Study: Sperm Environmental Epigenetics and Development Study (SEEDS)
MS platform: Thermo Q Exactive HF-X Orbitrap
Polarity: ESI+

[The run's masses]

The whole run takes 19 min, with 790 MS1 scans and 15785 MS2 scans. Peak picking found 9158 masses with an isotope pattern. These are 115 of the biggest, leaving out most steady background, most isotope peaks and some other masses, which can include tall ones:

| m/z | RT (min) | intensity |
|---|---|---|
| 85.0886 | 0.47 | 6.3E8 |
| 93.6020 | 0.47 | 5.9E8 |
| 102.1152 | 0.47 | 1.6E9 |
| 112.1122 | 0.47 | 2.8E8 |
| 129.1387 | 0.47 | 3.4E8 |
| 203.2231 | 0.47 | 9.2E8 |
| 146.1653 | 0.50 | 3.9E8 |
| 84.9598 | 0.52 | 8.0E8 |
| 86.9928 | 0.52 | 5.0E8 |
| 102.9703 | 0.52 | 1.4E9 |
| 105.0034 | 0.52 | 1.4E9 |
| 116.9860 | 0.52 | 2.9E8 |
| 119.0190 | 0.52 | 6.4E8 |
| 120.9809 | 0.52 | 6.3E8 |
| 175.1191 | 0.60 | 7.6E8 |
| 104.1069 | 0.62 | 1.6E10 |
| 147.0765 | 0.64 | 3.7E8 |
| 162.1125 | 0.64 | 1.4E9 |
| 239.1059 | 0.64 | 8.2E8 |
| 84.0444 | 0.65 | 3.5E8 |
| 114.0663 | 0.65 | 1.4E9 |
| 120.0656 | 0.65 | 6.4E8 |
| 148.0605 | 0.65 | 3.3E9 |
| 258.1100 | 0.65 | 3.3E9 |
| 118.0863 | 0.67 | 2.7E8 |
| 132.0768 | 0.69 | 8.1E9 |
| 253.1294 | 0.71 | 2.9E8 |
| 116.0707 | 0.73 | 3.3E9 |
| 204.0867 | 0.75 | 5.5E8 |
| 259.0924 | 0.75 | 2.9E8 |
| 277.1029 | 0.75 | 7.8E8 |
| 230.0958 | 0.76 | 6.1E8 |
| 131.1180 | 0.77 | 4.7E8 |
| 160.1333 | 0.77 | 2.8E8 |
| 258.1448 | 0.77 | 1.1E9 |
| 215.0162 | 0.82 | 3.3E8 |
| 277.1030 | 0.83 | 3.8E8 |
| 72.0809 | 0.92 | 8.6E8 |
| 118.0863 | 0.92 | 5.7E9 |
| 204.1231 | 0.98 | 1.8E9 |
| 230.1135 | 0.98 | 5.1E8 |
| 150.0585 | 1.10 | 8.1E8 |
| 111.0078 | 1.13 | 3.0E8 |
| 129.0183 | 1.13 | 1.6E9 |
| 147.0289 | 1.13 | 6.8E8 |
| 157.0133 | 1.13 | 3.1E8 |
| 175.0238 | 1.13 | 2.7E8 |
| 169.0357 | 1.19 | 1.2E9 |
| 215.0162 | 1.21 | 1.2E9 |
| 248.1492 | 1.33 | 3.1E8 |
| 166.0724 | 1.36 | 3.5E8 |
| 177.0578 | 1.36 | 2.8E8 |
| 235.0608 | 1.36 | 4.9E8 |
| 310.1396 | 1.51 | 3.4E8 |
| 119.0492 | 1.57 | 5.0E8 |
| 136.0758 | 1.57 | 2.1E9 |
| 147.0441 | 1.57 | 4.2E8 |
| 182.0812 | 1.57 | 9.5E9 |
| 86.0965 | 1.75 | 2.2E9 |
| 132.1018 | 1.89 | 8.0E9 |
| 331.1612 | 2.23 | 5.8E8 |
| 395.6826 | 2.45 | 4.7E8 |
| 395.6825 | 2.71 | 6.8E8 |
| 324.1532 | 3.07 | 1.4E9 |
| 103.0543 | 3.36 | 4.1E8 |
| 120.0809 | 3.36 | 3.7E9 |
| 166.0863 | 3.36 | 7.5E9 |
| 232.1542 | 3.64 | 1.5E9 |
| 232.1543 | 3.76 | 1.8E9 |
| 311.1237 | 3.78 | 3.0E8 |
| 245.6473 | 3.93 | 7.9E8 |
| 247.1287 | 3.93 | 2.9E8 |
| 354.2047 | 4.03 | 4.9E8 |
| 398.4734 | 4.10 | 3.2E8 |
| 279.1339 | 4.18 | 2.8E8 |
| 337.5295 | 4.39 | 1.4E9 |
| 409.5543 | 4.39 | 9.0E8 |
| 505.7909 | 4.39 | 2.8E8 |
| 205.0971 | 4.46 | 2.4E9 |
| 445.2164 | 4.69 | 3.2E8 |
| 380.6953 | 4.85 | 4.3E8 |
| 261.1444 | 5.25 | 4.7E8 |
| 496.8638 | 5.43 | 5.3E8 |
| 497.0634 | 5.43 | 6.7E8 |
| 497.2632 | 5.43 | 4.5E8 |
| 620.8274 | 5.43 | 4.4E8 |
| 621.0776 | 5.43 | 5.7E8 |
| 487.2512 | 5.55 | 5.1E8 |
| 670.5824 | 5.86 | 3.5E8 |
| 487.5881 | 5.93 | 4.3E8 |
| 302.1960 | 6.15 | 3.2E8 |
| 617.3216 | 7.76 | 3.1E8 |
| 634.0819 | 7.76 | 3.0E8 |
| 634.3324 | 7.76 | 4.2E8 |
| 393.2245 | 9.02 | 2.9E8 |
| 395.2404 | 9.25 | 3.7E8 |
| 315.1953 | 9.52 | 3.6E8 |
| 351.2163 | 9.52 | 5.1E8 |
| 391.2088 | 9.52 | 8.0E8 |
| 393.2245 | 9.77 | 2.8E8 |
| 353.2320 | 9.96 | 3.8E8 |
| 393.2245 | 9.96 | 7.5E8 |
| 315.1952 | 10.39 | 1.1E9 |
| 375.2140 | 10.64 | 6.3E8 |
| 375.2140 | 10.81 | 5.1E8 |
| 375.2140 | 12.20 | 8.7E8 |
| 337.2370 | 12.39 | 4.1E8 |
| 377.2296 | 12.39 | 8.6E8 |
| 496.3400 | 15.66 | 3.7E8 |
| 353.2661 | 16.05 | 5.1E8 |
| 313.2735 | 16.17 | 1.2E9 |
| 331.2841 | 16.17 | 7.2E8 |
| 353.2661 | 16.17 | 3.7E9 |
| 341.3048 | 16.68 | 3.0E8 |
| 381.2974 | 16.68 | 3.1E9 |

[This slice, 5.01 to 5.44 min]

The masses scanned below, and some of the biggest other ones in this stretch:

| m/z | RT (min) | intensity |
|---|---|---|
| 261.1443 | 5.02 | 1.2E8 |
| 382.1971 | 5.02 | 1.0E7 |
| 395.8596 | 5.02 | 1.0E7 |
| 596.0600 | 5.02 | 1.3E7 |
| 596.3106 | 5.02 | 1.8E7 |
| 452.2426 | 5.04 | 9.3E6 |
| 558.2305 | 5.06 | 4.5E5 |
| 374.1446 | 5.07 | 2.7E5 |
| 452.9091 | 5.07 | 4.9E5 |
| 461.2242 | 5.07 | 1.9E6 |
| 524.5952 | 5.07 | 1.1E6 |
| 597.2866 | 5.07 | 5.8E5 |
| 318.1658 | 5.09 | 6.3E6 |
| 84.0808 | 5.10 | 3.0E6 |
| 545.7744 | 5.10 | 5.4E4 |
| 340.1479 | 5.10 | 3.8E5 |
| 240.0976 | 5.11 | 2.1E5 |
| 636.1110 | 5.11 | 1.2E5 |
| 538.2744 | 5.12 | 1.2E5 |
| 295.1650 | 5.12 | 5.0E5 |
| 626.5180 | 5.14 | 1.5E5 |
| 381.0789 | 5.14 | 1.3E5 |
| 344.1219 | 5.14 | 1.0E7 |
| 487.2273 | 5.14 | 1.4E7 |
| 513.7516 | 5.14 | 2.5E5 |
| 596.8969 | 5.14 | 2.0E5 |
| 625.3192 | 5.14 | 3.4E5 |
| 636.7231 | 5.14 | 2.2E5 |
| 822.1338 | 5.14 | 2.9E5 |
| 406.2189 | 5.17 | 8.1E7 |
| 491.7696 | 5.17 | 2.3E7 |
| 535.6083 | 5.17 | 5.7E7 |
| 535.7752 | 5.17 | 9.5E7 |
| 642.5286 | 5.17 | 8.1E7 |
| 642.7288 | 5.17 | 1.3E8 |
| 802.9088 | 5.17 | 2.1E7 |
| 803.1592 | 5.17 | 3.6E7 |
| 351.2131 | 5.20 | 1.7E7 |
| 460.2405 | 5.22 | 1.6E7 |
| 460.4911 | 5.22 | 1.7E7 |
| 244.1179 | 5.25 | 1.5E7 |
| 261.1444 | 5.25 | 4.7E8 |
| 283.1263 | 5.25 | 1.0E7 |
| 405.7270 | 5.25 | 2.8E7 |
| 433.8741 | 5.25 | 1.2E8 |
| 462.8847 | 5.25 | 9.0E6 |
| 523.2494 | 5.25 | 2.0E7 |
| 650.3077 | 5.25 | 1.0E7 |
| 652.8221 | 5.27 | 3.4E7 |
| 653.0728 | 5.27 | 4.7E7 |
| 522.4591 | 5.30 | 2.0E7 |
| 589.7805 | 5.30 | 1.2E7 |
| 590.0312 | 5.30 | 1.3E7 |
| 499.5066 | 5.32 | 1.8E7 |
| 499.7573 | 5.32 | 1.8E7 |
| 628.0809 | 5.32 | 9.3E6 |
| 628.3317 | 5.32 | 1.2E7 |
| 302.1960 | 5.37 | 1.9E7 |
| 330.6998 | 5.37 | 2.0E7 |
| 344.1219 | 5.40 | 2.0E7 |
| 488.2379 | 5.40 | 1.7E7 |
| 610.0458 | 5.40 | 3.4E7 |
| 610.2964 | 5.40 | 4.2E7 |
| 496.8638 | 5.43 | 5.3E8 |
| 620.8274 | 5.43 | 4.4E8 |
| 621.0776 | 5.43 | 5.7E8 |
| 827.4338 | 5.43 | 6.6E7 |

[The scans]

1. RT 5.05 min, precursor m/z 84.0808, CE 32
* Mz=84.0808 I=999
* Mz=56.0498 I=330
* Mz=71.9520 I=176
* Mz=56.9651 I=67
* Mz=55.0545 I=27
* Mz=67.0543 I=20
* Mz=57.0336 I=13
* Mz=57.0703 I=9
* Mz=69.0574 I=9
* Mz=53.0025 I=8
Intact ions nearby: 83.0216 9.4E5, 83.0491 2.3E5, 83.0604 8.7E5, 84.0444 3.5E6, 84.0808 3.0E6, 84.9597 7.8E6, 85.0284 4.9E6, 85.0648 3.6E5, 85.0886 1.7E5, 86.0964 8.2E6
The ion is C5H10N+. (p = 1.00).
Ranked candidates: Prolinol, OCC1CCCN1 as [M+H-H2O]+: 9%; piperidin-3-ol, OC1CCCNC1 as [M+H-H2O]+: 9%; Tetrahydropyridine, C1=CNCCC1 as [M+H]+: 5%; other: 77%
Peak formulas, by exact mass: 84.0808 C5H10N+ precursor; 67.0543 C5H7+ (loss of NH3); 56.0498 C3H6N+ (loss of C2H4); 55.0545 C4H7+ (loss of CH3N)

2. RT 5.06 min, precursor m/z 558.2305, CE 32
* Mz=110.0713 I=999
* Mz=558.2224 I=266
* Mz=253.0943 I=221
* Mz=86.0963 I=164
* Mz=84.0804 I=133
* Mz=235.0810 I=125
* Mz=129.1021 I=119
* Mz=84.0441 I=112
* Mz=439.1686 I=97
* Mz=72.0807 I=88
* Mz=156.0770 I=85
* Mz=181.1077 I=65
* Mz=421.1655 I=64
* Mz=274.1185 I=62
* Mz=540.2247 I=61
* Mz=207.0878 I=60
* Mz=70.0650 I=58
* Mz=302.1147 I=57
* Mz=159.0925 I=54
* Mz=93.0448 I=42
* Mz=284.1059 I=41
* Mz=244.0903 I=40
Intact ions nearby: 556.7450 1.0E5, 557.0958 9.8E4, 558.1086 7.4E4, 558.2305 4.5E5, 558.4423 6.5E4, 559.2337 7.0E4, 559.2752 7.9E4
By mass alone: 156.0770 C6H10N3O2+, 129.1021 C6H13N2O+, 110.0713 C5H8N3+, 86.0963 C5H12N+, 84.0804 C5H10N+, 84.0441 C4H6NO+, 72.0807 C4H10N+, 70.0650 C4H8N+. Often a marker: 110.0713 (histidine immonium), 86.0963 (leucine or isoleucine immonium); isomers are possible. Ranked ion formulas (unconfirmed): C25H32N7O8+, score 0.14. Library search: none.

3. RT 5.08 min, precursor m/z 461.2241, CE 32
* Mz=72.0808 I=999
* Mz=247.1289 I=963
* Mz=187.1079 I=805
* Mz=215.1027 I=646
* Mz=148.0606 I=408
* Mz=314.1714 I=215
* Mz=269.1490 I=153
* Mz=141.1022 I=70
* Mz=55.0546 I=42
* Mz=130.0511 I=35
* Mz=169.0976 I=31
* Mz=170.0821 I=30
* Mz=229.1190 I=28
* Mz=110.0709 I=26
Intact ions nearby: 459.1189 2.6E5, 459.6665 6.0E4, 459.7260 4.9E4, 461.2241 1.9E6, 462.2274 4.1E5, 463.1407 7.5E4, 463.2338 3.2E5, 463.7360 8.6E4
Ion C19H33N4O9+, likely [M+H]+ of C19H32N4O9; structure open. (p = 0.99). Class: Polypeptides.
Peak formulas, by exact mass: 314.1714 C14H24N3O5+ (loss of C5H9NO4); 269.1490 C13H21N2O4+ (loss of C6H12N2O5); 247.1289 C10H19N2O5+; 215.1027 C9H15N2O4+; 187.1079 C8H15N2O3+; 148.0606 C5H10NO4+; 141.1022 C7H13N2O+; 72.0808 C4H10N+; 55.0546 C4H7+

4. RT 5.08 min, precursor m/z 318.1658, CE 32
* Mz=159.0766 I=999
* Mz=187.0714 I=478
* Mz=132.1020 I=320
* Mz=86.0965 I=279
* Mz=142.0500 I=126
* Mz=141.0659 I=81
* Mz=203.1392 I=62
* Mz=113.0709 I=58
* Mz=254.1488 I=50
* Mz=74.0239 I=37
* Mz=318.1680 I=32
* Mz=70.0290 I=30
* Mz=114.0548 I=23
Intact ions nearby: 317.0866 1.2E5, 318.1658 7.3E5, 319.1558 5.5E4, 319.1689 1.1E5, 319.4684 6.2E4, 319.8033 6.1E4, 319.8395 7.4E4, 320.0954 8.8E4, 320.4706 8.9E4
Ion C13H24N3O6+, likely [M+H]+ of C13H23N3O6; structure open. (p = 0.99). Class: Polypeptides.
Ranked candidates for C13H23N3O6 [M+H]+: Asp-Ala-Leu, CC(C)CC(NC(=O)C(C)NC(=O)C(N)CC(=O)O)C(=O)O: 18%; Asp-Ala-Ile, CCC(C)C(NC(=O)C(C)NC(=O)C(N)CC(=O)O)C(=O)O: 11%; other: 71%
Peak formulas, by exact mass: 318.1680 C13H24N3O6+ precursor; 203.1392 C9H19N2O3+ (loss of C4H5NO3); 187.0714 C7H11N2O4+ (loss of C6H13NO2); 159.0766 C6H11N2O3+ (loss of C7H13NO3); 142.0500 C6H8NO3+ (loss of C7H16N2O3); 141.0659 C6H9N2O2+ (loss of C7H15NO4); 132.1020 C6H14NO2+ (loss of C7H10N2O4); 113.0709 C5H9N2O+; 86.0965 C5H12N+

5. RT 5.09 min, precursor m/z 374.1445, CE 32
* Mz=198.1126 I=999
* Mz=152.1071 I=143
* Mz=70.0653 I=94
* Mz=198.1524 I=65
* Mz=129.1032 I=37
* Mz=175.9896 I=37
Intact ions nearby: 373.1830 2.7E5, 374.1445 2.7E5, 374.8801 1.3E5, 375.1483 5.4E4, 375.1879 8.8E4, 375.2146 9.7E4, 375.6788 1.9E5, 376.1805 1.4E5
Best ion formula, uncertain: C16H24NO9+. (p = 0.74).
Peak formulas, by exact mass: 198.1126 C10H16NO3+ (loss of C6H8O6); 152.1071 C9H14NO+; 70.0653 C4H8N+

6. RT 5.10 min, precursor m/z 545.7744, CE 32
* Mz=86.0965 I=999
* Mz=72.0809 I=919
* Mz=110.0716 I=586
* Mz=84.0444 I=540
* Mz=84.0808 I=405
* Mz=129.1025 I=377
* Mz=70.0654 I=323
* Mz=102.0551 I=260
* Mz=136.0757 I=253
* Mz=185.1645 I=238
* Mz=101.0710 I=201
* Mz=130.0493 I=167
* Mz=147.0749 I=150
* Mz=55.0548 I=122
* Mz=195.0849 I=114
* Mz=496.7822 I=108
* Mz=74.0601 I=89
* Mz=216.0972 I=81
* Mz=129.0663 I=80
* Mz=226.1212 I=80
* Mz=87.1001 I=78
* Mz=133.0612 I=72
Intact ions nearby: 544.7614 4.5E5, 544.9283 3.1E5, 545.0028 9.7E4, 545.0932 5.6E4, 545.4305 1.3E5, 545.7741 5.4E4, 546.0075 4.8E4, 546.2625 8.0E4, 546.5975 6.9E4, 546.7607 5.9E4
By mass alone: 136.0757 C8H10NO+, 129.1025 C6H13N2O+, 129.0663 C5H9N2O2+, 110.0716 C5H8N3+, 102.0551 C4H8NO2+, 101.0710 C4H9N2O+, 86.0965 C5H12N+, 84.0808 C5H10N+, 84.0444 C4H6NO+, 74.0601 C3H8NO+, 72.0809 C4H10N+, 70.0654 C4H8N+, 55.0548 C4H7+. Often a marker: 136.0757 (tyrosine immonium), 110.0716 (histidine immonium), 86.0965 (leucine or isoleucine immonium); isomers are possible. No formula scored well. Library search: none. The spectrum may be mixed.

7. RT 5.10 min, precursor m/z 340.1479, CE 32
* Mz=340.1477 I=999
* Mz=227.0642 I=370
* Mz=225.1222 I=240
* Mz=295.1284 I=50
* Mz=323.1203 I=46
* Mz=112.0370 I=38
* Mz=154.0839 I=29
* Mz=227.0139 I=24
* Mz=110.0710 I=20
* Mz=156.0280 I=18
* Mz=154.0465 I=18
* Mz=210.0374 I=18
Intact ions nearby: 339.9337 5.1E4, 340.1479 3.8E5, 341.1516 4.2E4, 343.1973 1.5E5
Ion C13H23N3NaO6+, likely [M+Na]+ of C13H23N3O6; structure open. (p = 0.97). Class: Polypeptides.
Peak formulas, by exact mass: 340.1477 C13H23N3NaO6+ precursor; 227.0642 C7H12N2NaO5+ (loss of C6H11NO); 210.0374 C7H9NNaO5+ (loss of C6H14N2O); 154.0839 C6H13NNaO2+ (loss of C7H10N2O4); 112.0370 C3H7NNaO2+; 110.0710 C5H8N3+

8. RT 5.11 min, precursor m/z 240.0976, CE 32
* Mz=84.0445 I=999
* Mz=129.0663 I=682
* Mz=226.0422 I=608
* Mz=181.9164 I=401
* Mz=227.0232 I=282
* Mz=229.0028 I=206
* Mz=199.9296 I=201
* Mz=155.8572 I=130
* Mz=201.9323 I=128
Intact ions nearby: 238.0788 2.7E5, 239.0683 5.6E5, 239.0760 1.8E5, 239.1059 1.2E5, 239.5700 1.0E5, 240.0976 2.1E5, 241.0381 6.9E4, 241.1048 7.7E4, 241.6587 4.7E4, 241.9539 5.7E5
Best ion formula, uncertain: C10H14N3O4+.

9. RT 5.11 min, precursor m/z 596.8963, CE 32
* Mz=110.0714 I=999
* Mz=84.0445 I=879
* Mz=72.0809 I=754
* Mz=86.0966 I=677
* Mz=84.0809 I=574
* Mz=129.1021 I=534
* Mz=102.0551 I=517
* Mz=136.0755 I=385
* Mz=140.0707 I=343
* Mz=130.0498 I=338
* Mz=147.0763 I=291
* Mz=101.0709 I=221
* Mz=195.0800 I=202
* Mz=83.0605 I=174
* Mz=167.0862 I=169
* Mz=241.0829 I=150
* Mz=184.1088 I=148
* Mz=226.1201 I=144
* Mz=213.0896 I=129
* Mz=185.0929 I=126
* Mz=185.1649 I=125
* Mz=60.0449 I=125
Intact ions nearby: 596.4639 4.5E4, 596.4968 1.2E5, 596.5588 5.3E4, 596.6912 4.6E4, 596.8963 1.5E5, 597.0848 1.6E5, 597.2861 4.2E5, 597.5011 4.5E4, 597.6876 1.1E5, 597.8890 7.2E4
By mass alone: 167.0862 C13H11+, 147.0763 C5H11N2O3+, 140.0707 C7H10NO2+, 136.0755 C8H10NO+, 130.0498 C5H8NO3+, 129.1021 C6H13N2O+, 110.0714 C5H8N3+, 102.0551 C4H8NO2+, 101.0709 C4H9N2O+, 86.0966 C5H12N+, 84.0809 C5H10N+, 84.0445 C4H6NO+, 83.0605 C4H7N2+, 72.0809 C4H10N+, 60.0449 C2H6NO+. Often a marker: 136.0755 (tyrosine immonium), 110.0714 (histidine immonium), 86.0966 (leucine or isoleucine immonium); isomers are possible. No formula scored well. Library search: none. The spectrum may be mixed.

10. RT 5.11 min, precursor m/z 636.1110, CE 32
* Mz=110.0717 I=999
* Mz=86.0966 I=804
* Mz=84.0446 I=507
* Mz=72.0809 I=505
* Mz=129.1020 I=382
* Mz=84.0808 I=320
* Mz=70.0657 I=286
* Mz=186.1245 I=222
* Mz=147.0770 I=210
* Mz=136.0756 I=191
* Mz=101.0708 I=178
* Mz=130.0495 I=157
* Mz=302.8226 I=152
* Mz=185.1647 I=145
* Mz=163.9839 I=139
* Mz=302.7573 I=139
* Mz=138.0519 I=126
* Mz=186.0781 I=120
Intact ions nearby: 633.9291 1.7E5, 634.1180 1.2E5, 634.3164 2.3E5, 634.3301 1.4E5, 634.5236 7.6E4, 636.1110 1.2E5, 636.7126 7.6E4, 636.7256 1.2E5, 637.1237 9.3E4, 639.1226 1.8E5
By mass alone: 147.0770 C5H11N2O3+, 136.0756 C8H10NO+, 130.0495 C5H8NO3+, 129.1020 C6H13N2O+, 110.0717 C5H8N3+, 101.0708 C4H9N2O+, 86.0966 C5H12N+, 84.0808 C5H10N+, 84.0446 C4H6NO+, 72.0809 C4H10N+, 70.0657 C4H8N+. Often a marker: 136.0756 (tyrosine immonium), 110.0717 (histidine immonium), 86.0966 (leucine or isoleucine immonium); isomers are possible. No formula scored well. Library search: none. The spectrum may be mixed.

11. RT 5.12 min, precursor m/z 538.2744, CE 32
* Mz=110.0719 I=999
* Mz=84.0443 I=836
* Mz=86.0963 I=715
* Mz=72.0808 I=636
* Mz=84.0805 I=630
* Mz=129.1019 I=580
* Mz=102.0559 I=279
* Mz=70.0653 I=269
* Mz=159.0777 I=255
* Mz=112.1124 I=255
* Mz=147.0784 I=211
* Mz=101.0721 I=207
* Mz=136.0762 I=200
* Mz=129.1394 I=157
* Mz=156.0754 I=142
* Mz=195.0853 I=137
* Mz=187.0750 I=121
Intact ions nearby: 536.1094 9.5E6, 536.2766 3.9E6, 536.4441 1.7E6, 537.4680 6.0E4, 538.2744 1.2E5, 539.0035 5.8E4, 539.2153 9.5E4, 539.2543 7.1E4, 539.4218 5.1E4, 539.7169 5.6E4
By mass alone: 136.0762 C8H10NO+, 112.1124 C7H14N+, 86.0963 C5H12N+, 84.0805 C5H10N+, 84.0443 C4H6NO+, 72.0808 C4H10N+, 70.0653 C4H8N+. Often a marker: 136.0762 (tyrosine immonium), 86.0963 (leucine or isoleucine immonium), 84.0805 (lysine or pipecolate immonium); isomers are possible. No formula scored well. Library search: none. The spectrum may be mixed.

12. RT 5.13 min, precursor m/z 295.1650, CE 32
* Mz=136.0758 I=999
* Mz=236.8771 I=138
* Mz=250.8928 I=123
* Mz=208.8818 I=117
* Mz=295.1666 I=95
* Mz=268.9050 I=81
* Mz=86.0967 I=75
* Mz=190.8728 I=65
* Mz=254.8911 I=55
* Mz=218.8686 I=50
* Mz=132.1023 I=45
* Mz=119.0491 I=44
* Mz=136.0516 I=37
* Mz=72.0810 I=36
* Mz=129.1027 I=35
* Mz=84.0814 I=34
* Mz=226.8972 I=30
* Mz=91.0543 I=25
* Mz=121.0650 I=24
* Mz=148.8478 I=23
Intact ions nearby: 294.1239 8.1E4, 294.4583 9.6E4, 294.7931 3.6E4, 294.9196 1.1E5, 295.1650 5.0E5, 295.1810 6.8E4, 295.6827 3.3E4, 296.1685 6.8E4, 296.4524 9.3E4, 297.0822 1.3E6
Ion C15H23N2O4+, likely [M+H]+ of C15H22N2O4; structure open. (p = 0.97). Class: Carboxylic acids and derivatives.
Peak formulas, by exact mass: 295.1666 C15H23N2O4+ precursor; 136.0758 C8H10NO+ (loss of C7H13NO3); 132.1023 C6H14NO2+ (loss of C9H9NO2); 119.0491 C8H7O+ (loss of C7H16N2O3); 86.0967 C5H12N+

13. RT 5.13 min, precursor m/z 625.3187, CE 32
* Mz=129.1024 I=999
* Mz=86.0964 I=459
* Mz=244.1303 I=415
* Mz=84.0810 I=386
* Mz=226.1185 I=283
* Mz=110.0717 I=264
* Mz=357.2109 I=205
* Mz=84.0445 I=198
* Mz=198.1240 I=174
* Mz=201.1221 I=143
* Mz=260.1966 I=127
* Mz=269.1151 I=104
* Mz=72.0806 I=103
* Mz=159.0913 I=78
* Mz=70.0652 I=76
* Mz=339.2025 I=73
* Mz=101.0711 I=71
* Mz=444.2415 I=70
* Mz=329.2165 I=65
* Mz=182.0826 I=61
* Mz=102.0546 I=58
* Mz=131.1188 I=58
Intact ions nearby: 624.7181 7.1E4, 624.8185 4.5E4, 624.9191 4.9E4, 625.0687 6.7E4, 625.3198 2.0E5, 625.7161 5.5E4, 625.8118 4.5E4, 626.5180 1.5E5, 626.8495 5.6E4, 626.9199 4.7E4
Best ion formula, uncertain: C28H45N6O10+. (p = 0.58) The spectrum may be mixed.
Peak formulas, by exact mass: 269.1151 C13H13N6O+; 260.1966 C12H26N3O3+; 244.1303 C10H18N3O4+; 226.1185 C10H16N3O3+; 198.1240 C9H16N3O2+; 159.0913 C10H11N2+; 131.1188 C6H15N2O+; 129.1024 C6H13N2O+; 110.0717 C5H8N3+; 102.0546 C4H8NO2+; 101.0711 C4H9N2O+; 86.0964 C5H12N+; 84.0810 C5H10N+; 84.0445 C4H6NO+; 72.0806 C4H10N+; 70.0652 C4H8N+

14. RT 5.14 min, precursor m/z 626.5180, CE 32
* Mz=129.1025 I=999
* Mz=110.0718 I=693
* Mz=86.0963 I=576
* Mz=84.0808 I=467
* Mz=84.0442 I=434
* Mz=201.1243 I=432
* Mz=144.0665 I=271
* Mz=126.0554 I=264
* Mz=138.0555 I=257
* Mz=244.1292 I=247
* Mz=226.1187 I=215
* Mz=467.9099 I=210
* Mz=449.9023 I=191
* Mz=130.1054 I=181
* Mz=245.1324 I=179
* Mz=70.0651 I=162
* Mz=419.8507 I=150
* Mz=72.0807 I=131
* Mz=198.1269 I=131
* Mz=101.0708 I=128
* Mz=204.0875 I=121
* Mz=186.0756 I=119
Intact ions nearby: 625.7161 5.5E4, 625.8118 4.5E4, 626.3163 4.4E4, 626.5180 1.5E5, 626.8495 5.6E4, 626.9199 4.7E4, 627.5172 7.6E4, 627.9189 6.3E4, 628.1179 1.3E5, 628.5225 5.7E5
By mass alone: 138.0555 C7H8NO2+, 129.1025 C6H13N2O+, 126.0554 C6H8NO2+, 110.0718 C5H8N3+, 101.0708 C4H9N2O+, 86.0963 C5H12N+, 84.0808 C5H10N+, 84.0442 C4H6NO+, 72.0807 C4H10N+, 70.0651 C4H8N+. Often a marker: 110.0718 (histidine immonium), 86.0963 (leucine or isoleucine immonium), 84.0808 (lysine or pipecolate immonium); isomers are possible. No formula scored well. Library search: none. The spectrum may be mixed.

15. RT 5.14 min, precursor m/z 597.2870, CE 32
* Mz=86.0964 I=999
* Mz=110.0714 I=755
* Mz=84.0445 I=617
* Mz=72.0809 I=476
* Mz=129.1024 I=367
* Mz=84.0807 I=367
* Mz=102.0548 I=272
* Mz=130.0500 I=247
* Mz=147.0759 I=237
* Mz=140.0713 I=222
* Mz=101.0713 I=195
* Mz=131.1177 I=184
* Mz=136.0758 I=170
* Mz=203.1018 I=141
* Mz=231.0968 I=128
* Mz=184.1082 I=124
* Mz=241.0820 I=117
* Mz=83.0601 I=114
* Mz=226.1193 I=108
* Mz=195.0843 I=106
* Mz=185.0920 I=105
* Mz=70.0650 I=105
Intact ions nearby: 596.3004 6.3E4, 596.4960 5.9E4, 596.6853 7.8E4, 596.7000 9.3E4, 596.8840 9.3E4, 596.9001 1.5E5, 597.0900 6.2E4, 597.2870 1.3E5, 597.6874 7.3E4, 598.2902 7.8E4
By mass alone: 140.0713 C7H10NO2+, 136.0758 C8H10NO+, 131.1177 C6H15N2O+, 130.0500 C5H8NO3+, 129.1024 C6H13N2O+, 110.0714 C5H8N3+, 102.0548 C4H8NO2+, 101.0713 C4H9N2O+, 86.0964 C5H12N+, 84.0807 C5H10N+, 84.0445 C4H6NO+, 83.0601 C4H7N2+, 72.0809 C4H10N+, 70.0650 C4H8N+. Often a marker: 136.0758 (tyrosine immonium), 110.0714 (histidine immonium), 86.0964 (leucine or isoleucine immonium); isomers are possible. No formula scored well. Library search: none. The spectrum may be mixed.

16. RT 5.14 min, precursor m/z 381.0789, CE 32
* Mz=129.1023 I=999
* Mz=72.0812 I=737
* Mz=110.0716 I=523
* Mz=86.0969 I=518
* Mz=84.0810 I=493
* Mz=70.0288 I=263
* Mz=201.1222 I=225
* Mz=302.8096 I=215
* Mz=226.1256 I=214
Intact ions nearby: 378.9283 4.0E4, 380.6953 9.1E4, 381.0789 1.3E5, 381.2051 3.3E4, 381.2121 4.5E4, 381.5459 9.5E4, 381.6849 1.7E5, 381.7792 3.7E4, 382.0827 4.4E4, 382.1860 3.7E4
By mass alone: 129.1023 C6H13N2O+, 110.0716 C5H8N3+, 86.0969 C5H12N+, 84.0810 C5H10N+, 72.0812 C4H10N+, 70.0288 C3H4NO+. Often a marker: 110.0716 (histidine immonium), 86.0969 (leucine or isoleucine immonium), 84.0810 (lysine or pipecolate immonium); isomers are possible. No formula scored well. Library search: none. The spectrum may be mixed.

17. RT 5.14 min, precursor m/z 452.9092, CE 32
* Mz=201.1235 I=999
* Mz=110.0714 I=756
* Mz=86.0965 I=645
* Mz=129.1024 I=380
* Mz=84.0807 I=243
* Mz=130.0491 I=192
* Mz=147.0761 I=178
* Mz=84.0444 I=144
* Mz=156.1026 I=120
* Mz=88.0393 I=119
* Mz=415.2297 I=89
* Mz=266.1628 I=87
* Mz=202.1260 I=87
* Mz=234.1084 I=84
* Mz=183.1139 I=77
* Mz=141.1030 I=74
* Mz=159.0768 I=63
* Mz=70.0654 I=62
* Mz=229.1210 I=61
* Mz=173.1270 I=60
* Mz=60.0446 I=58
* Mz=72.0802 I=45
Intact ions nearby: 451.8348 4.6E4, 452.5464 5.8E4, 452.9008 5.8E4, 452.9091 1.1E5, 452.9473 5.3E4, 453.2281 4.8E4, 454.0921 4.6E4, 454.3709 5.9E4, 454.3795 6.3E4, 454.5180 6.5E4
By mass alone: 159.0768 C6H11N2O3+, 156.1026 C8H14NO2+, 147.0761 C5H11N2O3+, 129.1024 C6H13N2O+, 110.0714 C5H8N3+, 88.0393 C3H6NO2+, 86.0965 C5H12N+, 84.0807 C5H10N+, 84.0444 C4H6NO+, 70.0654 C4H8N+, 60.0446 C2H6NO+. Often a marker: 110.0714 (histidine immonium), 86.0965 (leucine or isoleucine immonium), 84.0807 (lysine or pipecolate immonium); isomers are possible. No formula scored well. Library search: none. The spectrum may be mixed.

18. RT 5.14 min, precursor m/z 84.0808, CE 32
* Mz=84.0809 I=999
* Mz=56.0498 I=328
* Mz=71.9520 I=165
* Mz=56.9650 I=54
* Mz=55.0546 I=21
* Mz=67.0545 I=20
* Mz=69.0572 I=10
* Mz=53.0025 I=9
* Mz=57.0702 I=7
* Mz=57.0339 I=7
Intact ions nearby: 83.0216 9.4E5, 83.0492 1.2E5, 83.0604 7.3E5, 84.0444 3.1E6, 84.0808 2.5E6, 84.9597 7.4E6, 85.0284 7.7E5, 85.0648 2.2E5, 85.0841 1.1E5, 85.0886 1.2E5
The ion is C5H10N+. (p = 1.00).
Ranked candidates: Prolinol, OCC1CCCN1 as [M+H-H2O]+: 9%; piperidin-3-ol, OC1CCCNC1 as [M+H-H2O]+: 9%; Tetrahydropyridine, C1=CNCCC1 as [M+H]+: 5%; other: 77%
Peak formulas, by exact mass: 84.0809 C5H10N+ precursor; 67.0545 C5H7+ (loss of NH3); 56.0498 C3H6N+ (loss of C2H4); 55.0546 C4H7+ (loss of CH3N)

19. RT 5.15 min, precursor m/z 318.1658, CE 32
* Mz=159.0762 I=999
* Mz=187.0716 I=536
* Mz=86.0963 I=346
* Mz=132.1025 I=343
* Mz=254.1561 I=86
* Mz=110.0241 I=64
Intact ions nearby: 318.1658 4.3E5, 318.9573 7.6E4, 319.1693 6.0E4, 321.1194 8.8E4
Ion C13H24N3O6+, likely [M+H]+ of C13H23N3O6; structure open. (p = 0.98). Class: Polypeptides.
Ranked candidates for C13H23N3O6 [M+H]+: Asp-Ala-Leu, CC(C)CC(NC(=O)C(C)NC(=O)C(N)CC(=O)O)C(=O)O: 18%; Asp-Ala-Ile, CCC(C)C(NC(=O)C(C)NC(=O)C(N)CC(=O)O)C(=O)O: 11%; other: 71%
Peak formulas, by exact mass: 187.0716 C7H11N2O4+ (loss of C6H13NO2); 159.0762 C6H11N2O3+ (loss of C7H13NO3); 132.1025 C6H14NO2+ (loss of C7H10N2O4); 110.0241 C5H4NO2+; 86.0963 C5H12N+

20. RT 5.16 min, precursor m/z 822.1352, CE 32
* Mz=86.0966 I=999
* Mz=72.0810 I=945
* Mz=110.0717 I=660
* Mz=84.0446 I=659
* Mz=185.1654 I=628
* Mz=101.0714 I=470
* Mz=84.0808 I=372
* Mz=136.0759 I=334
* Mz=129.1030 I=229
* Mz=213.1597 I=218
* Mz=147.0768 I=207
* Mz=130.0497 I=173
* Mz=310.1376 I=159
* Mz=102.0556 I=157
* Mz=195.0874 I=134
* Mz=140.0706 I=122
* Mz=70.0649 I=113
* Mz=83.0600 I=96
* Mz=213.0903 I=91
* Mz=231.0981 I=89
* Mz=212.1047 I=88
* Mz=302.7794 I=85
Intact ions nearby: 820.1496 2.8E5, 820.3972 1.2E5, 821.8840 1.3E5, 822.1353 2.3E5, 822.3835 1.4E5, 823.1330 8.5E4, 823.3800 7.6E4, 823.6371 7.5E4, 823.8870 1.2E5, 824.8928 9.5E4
By mass alone: 147.0768 C5H11N2O3+, 140.0706 C7H10NO2+, 136.0759 C8H10NO+, 130.0497 C5H8NO3+, 110.0717 C5H8N3+, 102.0556 C4H8NO2+, 101.0714 C4H9N2O+, 86.0966 C5H12N+, 84.0808 C5H10N+, 84.0446 C4H6NO+, 83.0600 C4H7N2+, 72.0810 C4H10N+, 70.0649 C4H8N+. Often a marker: 136.0759 (tyrosine immonium), 110.0717 (histidine immonium), 86.0966 (leucine or isoleucine immonium); isomers are possible. No formula scored well. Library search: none. The spectrum may be mixed.

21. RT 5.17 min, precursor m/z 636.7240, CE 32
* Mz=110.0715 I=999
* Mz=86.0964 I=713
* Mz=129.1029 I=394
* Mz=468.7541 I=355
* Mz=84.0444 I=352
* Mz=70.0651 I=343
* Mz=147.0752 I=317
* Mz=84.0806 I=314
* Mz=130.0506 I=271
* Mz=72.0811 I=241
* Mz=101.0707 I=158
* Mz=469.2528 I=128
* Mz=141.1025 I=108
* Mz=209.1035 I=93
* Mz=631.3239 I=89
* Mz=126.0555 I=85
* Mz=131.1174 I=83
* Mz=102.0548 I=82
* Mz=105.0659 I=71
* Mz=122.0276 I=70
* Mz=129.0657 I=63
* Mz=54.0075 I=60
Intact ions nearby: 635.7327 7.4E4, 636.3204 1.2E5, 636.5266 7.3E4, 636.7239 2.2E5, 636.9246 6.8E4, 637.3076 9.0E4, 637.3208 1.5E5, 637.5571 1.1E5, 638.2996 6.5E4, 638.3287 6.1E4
By mass alone: 141.1025 C7H13N2O+, 129.1029 C6H13N2O+, 129.0657 C5H9N2O2+, 126.0555 C6H8NO2+, 110.0715 C5H8N3+, 105.0659 C3H9N2O2+, 102.0548 C4H8NO2+, 101.0707 C4H9N2O+, 86.0964 C5H12N+, 84.0806 C5H10N+, 84.0444 C4H6NO+, 72.0811 C4H10N+, 70.0651 C4H8N+. Often a marker: 110.0715 (histidine immonium), 86.0964 (leucine or isoleucine immonium), 84.0806 (lysine or pipecolate immonium); isomers are possible. No formula scored well. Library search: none. The spectrum may be mixed.

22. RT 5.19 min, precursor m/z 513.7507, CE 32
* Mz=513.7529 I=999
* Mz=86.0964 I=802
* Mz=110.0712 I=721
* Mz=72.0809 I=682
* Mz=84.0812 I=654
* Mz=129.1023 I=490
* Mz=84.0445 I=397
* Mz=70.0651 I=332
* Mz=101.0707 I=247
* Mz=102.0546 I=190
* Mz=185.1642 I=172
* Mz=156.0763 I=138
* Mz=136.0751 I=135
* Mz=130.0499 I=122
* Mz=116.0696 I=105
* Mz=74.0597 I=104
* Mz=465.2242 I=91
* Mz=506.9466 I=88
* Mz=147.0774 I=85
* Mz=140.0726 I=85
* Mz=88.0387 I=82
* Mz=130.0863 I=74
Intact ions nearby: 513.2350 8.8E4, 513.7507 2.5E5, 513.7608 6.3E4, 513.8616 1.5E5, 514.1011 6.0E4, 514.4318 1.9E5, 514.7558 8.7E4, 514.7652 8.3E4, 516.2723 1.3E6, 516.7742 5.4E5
By mass alone: 156.0763 C6H10N3O2+, 130.0863 C6H12NO2+, 130.0499 C5H8NO3+, 129.1023 C6H13N2O+, 110.0712 C5H8N3+, 102.0546 C4H8NO2+, 101.0707 C4H9N2O+, 86.0964 C5H12N+, 84.0812 C5H10N+, 84.0445 C4H6NO+, 74.0597 C3H8NO+, 72.0809 C4H10N+, 70.0651 C4H8N+. Often a marker: 110.0712 (histidine immonium), 86.0964 (leucine or isoleucine immonium), 84.0812 (lysine or pipecolate immonium); isomers are possible. No formula scored well. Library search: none. The spectrum may be mixed.

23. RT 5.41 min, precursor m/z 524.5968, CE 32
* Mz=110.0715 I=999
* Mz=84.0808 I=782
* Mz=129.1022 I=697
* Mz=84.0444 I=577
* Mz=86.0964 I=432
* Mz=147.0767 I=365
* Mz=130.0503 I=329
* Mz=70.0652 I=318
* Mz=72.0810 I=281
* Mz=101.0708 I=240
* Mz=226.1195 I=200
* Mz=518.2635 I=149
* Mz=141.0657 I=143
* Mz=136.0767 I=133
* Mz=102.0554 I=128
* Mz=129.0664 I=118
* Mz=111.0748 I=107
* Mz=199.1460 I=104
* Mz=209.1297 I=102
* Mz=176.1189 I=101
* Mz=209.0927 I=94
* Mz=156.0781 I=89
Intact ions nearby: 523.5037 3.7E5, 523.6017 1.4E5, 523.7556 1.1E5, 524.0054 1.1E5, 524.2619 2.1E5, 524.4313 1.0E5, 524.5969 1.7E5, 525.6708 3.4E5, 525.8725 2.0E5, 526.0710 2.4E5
By mass alone: 147.0767 C5H11N2O3+, 141.0657 C6H9N2O2+, 130.0503 C5H8NO3+, 129.1022 C6H13N2O+, 129.0664 C5H9N2O2+, 110.0715 C5H8N3+, 102.0554 C4H8NO2+, 101.0708 C4H9N2O+, 86.0964 C5H12N+, 84.0808 C5H10N+, 84.0444 C4H6NO+, 72.0810 C4H10N+, 70.0652 C4H8N+. Often a marker: 110.0715 (histidine immonium), 86.0964 (leucine or isoleucine immonium), 84.0808 (lysine or pipecolate immonium); isomers are possible. No formula scored well. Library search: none. The spectrum may be mixed.

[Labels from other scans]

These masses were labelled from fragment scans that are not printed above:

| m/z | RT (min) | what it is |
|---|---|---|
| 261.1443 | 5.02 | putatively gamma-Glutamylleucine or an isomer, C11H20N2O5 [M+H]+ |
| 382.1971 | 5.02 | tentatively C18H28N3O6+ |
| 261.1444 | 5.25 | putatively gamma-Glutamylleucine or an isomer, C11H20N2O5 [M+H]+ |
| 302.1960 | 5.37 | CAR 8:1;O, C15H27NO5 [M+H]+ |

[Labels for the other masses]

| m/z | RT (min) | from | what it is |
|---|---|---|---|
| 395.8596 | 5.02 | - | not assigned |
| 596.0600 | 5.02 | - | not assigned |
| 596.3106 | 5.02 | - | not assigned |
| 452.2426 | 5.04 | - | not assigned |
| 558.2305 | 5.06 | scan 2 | not assigned |
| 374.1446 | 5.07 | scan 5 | tentatively C16H24NO9+ |
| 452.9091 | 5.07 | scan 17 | not assigned |
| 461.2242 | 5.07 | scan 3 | probably C19H32N4O9 [M+H]+ |
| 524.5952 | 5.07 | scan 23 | not assigned |
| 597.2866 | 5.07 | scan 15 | not assigned |
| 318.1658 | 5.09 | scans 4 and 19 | probably C13H23N3O6 [M+H]+ |
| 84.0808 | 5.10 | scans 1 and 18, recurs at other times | C5H10N+ (perhaps background, or a peak's tail) |
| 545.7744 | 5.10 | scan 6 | not assigned |
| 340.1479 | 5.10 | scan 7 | probably C13H23N3O6 [M+Na]+ |
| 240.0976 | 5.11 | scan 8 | tentatively C10H14N3O4+ |
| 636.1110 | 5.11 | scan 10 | not assigned |
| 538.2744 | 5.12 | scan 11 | not assigned |
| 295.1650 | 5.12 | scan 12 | probably C15H22N2O4 [M+H]+ |
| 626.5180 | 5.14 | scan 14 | not assigned |
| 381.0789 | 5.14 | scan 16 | not assigned |
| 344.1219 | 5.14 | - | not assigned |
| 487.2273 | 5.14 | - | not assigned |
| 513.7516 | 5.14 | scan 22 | not assigned |
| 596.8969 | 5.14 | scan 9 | not assigned |
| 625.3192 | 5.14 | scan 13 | tentatively C28H45N6O10+ (the spectrum may be mixed) |
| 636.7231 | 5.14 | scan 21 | not assigned |
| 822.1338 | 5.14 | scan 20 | not assigned |
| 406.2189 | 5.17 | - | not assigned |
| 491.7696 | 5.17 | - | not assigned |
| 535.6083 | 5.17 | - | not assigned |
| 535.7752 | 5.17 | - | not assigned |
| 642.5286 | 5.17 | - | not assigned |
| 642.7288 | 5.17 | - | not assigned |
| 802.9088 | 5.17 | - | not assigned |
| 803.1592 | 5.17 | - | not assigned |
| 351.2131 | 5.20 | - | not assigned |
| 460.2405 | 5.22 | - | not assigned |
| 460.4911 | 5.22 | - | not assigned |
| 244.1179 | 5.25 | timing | probably [M+H-NH3]+ of the molecule that gives 261.1444 (putatively gamma-Glutamylleucine or an isomer) |
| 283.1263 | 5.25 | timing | probably [M+Na]+ of the molecule that gives 261.1444 (putatively gamma-Glutamylleucine or an isomer) |
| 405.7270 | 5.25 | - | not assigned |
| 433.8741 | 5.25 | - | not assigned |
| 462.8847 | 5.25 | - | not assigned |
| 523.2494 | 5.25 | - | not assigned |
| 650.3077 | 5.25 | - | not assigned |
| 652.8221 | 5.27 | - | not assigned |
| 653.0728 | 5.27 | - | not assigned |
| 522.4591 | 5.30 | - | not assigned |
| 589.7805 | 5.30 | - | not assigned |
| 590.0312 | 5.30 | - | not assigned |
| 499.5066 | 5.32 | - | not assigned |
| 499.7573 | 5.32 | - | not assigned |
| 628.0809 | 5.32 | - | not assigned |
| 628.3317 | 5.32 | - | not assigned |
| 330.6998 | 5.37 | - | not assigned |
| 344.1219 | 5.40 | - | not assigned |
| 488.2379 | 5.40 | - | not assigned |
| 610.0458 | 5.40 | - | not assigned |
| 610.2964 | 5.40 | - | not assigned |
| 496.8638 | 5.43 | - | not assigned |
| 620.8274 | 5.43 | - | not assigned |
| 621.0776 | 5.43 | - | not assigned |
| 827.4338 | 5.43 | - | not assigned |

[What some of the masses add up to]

- At 5.25 min, 3 masses probably come from one molecule, putatively gamma-Glutamylleucine or an isomer (C11H20N2O5): 261.1444 [M+H]+, 283.1263 [M+Na]+ and 244.1179 [M+H-NH3]+.